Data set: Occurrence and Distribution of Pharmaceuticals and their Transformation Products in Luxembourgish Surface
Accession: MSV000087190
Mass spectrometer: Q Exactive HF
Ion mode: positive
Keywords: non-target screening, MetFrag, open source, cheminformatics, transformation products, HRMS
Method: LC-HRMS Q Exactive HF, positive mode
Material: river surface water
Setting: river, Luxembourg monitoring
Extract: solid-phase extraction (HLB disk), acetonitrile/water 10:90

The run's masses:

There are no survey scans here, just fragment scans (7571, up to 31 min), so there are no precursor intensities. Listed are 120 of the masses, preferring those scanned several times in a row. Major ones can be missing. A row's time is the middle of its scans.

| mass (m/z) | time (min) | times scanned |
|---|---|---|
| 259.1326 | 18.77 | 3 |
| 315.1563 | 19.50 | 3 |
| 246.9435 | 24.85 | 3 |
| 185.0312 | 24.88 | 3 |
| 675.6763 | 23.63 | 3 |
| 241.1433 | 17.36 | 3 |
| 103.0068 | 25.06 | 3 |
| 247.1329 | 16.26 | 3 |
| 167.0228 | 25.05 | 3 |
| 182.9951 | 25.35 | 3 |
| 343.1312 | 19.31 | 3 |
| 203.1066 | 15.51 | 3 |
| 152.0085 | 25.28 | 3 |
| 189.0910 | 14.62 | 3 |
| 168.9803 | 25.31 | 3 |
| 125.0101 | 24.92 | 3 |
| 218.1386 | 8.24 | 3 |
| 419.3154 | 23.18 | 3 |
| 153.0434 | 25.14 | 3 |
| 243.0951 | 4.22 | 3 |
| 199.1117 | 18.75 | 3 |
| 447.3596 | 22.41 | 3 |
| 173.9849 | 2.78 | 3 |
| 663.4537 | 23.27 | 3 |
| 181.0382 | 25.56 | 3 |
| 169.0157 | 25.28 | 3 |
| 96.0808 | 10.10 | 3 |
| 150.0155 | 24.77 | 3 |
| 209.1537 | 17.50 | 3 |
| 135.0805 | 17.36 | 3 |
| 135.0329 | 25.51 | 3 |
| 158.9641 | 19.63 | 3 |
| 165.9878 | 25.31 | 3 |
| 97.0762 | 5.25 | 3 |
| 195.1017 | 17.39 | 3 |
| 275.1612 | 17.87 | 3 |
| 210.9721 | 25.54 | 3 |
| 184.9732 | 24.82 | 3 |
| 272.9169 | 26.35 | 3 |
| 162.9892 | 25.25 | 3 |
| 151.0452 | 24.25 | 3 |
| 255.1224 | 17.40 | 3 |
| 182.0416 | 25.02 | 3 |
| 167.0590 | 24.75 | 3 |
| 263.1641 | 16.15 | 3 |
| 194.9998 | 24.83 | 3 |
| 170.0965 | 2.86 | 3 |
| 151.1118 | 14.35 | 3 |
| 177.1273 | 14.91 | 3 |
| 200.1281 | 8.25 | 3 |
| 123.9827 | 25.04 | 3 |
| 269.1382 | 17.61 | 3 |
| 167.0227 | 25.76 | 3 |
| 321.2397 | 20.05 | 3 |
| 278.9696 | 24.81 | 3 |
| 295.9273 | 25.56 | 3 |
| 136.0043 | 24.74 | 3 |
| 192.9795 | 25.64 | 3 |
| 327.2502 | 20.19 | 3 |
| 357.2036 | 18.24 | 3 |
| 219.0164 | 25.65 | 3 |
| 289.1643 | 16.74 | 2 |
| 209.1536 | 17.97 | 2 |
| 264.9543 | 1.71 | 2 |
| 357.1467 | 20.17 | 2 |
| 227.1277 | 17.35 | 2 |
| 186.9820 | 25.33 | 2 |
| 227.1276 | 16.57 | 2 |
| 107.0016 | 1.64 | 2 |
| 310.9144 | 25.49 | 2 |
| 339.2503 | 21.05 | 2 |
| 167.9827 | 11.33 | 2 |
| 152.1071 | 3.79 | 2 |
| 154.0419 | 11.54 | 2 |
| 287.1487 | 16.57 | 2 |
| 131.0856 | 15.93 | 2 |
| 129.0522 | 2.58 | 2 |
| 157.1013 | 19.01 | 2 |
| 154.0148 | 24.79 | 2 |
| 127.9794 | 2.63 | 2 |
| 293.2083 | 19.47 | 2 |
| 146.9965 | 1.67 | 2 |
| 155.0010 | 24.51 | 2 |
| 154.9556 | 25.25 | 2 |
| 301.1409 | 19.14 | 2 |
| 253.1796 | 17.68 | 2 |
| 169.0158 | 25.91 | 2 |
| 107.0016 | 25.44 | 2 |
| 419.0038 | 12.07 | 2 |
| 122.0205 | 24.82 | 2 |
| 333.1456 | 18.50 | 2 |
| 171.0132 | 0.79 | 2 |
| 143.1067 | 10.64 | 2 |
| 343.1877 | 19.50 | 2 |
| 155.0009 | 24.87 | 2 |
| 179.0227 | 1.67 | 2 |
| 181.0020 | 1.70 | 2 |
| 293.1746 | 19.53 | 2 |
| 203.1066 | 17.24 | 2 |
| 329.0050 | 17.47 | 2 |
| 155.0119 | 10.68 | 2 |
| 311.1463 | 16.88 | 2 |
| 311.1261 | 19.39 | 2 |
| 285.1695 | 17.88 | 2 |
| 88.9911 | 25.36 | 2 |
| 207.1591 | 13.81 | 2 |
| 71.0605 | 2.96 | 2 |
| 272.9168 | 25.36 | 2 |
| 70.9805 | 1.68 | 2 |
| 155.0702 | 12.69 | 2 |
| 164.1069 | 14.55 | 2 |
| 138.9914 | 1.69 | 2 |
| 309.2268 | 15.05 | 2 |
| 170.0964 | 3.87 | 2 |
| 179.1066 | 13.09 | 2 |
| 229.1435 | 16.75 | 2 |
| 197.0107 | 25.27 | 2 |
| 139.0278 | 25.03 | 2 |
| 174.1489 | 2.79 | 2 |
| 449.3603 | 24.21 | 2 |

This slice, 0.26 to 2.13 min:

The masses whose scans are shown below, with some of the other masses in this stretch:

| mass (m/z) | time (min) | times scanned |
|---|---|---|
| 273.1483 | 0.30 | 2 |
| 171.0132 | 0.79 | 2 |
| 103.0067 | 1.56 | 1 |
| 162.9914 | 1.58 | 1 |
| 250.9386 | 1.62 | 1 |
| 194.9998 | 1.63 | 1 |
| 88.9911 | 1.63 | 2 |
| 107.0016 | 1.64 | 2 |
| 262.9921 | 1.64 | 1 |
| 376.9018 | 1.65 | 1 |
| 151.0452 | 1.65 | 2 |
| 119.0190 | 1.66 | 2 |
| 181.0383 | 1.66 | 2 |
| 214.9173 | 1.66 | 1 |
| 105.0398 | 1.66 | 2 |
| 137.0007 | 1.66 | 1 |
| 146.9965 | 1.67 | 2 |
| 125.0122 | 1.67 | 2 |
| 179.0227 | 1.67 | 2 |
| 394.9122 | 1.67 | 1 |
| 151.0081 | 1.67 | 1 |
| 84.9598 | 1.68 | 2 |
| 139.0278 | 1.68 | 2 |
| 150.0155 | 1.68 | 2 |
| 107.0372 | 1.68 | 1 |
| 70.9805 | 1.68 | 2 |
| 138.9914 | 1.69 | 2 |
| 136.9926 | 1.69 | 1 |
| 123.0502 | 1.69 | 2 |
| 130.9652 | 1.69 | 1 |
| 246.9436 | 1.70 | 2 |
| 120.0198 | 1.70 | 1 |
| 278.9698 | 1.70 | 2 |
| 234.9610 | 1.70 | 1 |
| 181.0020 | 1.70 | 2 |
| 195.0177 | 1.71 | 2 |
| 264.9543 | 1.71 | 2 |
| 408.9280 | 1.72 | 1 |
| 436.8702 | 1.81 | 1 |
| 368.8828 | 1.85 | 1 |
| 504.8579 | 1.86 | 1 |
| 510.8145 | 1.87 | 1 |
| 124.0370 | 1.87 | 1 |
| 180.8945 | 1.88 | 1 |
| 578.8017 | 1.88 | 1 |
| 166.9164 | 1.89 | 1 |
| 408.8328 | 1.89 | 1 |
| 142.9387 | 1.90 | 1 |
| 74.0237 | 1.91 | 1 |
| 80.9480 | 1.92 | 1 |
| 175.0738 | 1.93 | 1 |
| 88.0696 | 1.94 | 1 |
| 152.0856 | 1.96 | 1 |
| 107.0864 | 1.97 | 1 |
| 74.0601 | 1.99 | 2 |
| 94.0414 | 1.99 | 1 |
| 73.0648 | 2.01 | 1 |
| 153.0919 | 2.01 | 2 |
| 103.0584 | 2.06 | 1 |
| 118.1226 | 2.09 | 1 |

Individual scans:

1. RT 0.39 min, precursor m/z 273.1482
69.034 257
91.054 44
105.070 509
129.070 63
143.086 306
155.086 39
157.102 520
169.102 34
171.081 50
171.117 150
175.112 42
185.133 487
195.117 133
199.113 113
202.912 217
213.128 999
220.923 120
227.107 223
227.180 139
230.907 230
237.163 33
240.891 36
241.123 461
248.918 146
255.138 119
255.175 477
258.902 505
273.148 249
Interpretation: Best ion formula, uncertain: C17H21O3+.
Fragment ions:
- 69.034 C4H5O+
- 91.054 C7H7+
- 105.070 C8H9+
- 129.070 C10H9+
- 143.086 C11H11+
- 157.102 C12H13+
- 171.081 C12H11O+
- 171.117 C13H15+
- 175.112 C12H15O+
- 185.133 C14H17+
- 195.117 C15H15+
- 199.113 C14H15O+
- 213.128 C15H17O+
- 227.107 C15H15O2+
- 241.123 C16H17O2+
- 255.138 C17H19O2+
- 273.148 C17H21O3+ (precursor)

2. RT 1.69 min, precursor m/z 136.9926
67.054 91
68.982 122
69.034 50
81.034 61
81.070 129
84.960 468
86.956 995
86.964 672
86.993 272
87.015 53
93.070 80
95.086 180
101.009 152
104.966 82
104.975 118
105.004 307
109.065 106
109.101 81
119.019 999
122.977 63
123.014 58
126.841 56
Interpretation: No formula scored well. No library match.

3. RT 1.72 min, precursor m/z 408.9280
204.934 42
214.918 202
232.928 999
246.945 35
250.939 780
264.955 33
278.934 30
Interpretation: Likely inorganic or metal-containing ion.

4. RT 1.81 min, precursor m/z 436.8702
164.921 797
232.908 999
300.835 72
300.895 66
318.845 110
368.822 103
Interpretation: Likely inorganic or metal-containing ion.

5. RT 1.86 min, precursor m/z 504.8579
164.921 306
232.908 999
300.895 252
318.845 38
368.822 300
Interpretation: Likely inorganic or metal-containing ion.

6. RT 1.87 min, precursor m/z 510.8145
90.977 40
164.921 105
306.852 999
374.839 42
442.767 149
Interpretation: Likely inorganic or metal-containing ion.

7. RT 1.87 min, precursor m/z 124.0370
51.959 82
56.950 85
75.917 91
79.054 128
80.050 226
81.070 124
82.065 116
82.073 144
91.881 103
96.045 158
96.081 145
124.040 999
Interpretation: Ion formula C4H7NNaO2+; adduct and structure open. Another ion of the same compound would help confirm this.

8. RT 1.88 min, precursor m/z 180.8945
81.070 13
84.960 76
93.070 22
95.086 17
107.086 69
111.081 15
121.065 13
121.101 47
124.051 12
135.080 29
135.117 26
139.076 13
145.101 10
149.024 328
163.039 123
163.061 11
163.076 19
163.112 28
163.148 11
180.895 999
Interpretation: Likely inorganic or metal-containing ion. A better scan would help confirm this.

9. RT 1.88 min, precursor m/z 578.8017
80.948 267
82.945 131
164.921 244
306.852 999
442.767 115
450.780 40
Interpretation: Likely inorganic or metal-containing ion.

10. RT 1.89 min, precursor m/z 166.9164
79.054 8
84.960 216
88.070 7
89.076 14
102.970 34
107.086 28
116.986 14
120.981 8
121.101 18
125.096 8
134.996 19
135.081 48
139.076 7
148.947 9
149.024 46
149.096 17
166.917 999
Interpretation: No formula scored well. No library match.

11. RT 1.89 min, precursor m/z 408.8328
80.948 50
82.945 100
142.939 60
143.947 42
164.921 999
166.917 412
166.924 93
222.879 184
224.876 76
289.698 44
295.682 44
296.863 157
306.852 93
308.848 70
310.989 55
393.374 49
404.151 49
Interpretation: Likely inorganic or metal-containing ion.

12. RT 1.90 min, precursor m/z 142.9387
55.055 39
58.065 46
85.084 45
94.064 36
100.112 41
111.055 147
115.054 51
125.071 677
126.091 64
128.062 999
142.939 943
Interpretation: No formula scored well. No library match.

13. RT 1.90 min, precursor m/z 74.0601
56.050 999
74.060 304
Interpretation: C3H8NO+; most likely C3H7NO as [M+H]+. No structure assigned.
Structure candidates for C3H7NO [M+H]+, most likely first:
- Aminoacetone, CC(=O)CN (24%)
- Acetone oxime, CC(C)=NO (6%)
- N-Methylacetamide, CNC(C)=O (3%)
- 3-Aminopropanal, NCCC=O (3%)
- not listed (64%)
Fragment ions:
- 56.050 C3H6N+
- 74.060 C3H8NO+ (precursor)

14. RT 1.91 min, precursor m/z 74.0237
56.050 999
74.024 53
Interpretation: Ion formula C2H4NO2+; adduct and structure open. Possibly formed in the source.

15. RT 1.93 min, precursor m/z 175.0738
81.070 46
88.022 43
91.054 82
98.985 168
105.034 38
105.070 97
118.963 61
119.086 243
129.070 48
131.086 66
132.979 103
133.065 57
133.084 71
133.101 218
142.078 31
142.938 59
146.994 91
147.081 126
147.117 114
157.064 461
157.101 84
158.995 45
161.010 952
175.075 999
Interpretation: C11H11O2+; most likely C11H10O2 as [M+H]+. No structure assigned.

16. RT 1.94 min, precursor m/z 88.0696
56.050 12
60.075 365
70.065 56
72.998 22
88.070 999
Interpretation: Neutral losses: CO to 60.075. No formula scored well. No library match.

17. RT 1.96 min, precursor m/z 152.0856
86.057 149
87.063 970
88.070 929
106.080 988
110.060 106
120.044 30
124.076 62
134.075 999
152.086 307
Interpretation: Neutral losses: H2O to 134.075, CH2O2 to 106.080, CH2O2 + H2O to 88.070. No formula scored well. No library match.

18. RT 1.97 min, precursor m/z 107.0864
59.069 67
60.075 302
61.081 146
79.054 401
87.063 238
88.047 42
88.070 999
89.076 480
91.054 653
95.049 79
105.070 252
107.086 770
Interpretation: Neutral losses: C2H4 to 79.054. Fragments with one fitting formula: 105.070 C8H9+, 91.054 C7H7+, 79.054 C6H7+. Often a marker: 91.054 (benzyl or tropylium); isomers are possible. No formula scored well. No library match.

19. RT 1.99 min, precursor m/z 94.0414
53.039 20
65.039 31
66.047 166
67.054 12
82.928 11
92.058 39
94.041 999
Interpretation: Neutral losses: CO to 66.047. Fragments with one fitting formula: 65.039 C5H5+, 53.039 C4H5+. No formula scored well. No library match.

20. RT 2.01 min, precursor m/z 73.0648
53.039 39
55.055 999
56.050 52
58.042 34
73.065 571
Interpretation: C4H9O+; most likely C4H8O as [M+H]+. No structure assigned.
Structure candidates for C4H8O [M+H]+, most likely first:
- Butanone, CCC(C)=O (47%)
- 2-methylpropanal, CC(C)C=O (11%)
- not listed (42%)
Fragment ions:
- 55.055 C4H7+
- 73.065 C4H9O+ (precursor)

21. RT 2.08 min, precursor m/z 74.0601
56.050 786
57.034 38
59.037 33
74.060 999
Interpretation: C3H8NO+; most likely C3H7NO as [M+H]+. No structure assigned.
Structure candidates for C3H7NO [M+H]+, most likely first:
- 2-methylaziridin-2-ol, CC1(O)CN1 (28%)
- Acetone oxime, CC(C)=NO (13%)
- 2-aminoprop-2-en-1-ol, C=C(N)CO (10%)
- not listed (49%)
Fragment ions:
- 56.050 C3H6N+
- 57.034 C3H5O+
- 74.060 C3H8NO+ (precursor)

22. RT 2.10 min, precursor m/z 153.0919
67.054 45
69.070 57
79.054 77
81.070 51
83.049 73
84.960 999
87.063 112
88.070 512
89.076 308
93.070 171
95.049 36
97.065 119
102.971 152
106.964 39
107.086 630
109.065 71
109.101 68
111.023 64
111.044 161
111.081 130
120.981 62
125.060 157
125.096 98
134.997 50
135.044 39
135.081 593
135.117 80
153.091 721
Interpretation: Ion formula C9H13O2+; adduct and structure open.

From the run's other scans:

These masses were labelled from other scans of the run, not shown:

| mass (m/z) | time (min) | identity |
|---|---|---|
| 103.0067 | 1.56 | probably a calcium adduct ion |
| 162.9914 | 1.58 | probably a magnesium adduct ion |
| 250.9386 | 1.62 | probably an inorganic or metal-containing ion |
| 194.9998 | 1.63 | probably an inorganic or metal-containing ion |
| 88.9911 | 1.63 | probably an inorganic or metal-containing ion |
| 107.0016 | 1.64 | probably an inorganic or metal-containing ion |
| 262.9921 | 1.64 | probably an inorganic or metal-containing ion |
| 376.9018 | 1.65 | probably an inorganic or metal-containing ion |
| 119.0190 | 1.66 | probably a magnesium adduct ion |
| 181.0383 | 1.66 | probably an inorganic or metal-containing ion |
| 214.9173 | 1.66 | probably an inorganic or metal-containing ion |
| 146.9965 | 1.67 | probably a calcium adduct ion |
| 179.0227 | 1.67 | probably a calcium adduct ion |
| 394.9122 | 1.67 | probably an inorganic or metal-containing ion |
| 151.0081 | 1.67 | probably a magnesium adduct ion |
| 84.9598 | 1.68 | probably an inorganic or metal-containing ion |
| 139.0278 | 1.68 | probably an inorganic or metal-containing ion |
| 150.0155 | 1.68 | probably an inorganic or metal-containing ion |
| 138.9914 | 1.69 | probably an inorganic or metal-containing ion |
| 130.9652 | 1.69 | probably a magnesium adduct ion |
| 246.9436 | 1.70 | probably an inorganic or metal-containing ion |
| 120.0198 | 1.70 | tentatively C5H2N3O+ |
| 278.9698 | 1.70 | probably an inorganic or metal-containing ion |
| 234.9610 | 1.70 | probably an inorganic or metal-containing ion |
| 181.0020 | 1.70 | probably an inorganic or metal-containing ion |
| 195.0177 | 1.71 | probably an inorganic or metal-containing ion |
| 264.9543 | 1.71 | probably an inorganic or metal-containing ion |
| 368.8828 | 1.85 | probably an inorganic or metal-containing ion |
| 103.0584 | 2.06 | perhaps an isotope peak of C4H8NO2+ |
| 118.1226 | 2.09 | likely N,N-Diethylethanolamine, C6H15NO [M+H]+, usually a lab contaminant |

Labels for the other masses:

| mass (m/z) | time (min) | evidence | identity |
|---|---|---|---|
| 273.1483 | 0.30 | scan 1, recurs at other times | tentatively C17H21O3+ (perhaps background, or a peak's tail) |
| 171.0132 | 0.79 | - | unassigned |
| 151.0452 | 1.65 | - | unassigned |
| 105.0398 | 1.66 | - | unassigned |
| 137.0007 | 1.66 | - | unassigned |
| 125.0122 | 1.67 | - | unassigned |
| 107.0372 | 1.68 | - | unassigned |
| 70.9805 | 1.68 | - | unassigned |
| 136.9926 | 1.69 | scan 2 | unassigned |
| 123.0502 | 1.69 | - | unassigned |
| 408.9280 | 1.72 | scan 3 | probably an inorganic or metal-containing ion |
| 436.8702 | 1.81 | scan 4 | probably an inorganic or metal-containing ion |
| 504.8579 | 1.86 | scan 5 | probably an inorganic or metal-containing ion |
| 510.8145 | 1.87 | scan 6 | probably an inorganic or metal-containing ion |
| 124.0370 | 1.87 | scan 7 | probably C4H7NNaO2+ |
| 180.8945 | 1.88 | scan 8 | probably an inorganic or metal-containing ion |
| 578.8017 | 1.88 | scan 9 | probably an inorganic or metal-containing ion |
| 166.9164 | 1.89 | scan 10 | unassigned |
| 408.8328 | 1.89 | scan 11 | probably an inorganic or metal-containing ion |
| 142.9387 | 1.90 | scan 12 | unassigned |
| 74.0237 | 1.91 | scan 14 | probably C2H4NO2+ |
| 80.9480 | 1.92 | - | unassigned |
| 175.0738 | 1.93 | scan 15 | probably C11H10O2 [M+H]+ |
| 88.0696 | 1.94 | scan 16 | unassigned |
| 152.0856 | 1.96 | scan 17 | unassigned |
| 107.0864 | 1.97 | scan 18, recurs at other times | unassigned (perhaps background, or a peak's tail) |
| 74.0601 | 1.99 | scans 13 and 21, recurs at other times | probably C3H7NO [M+H]+ (perhaps background, or a peak's tail) |
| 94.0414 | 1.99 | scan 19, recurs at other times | unassigned (perhaps background, or a peak's tail) |
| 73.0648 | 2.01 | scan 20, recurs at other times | probably C4H8O [M+H]+ (perhaps background, or a peak's tail) |
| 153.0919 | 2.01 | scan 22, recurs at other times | probably C9H13O2+ (perhaps background, or a peak's tail) |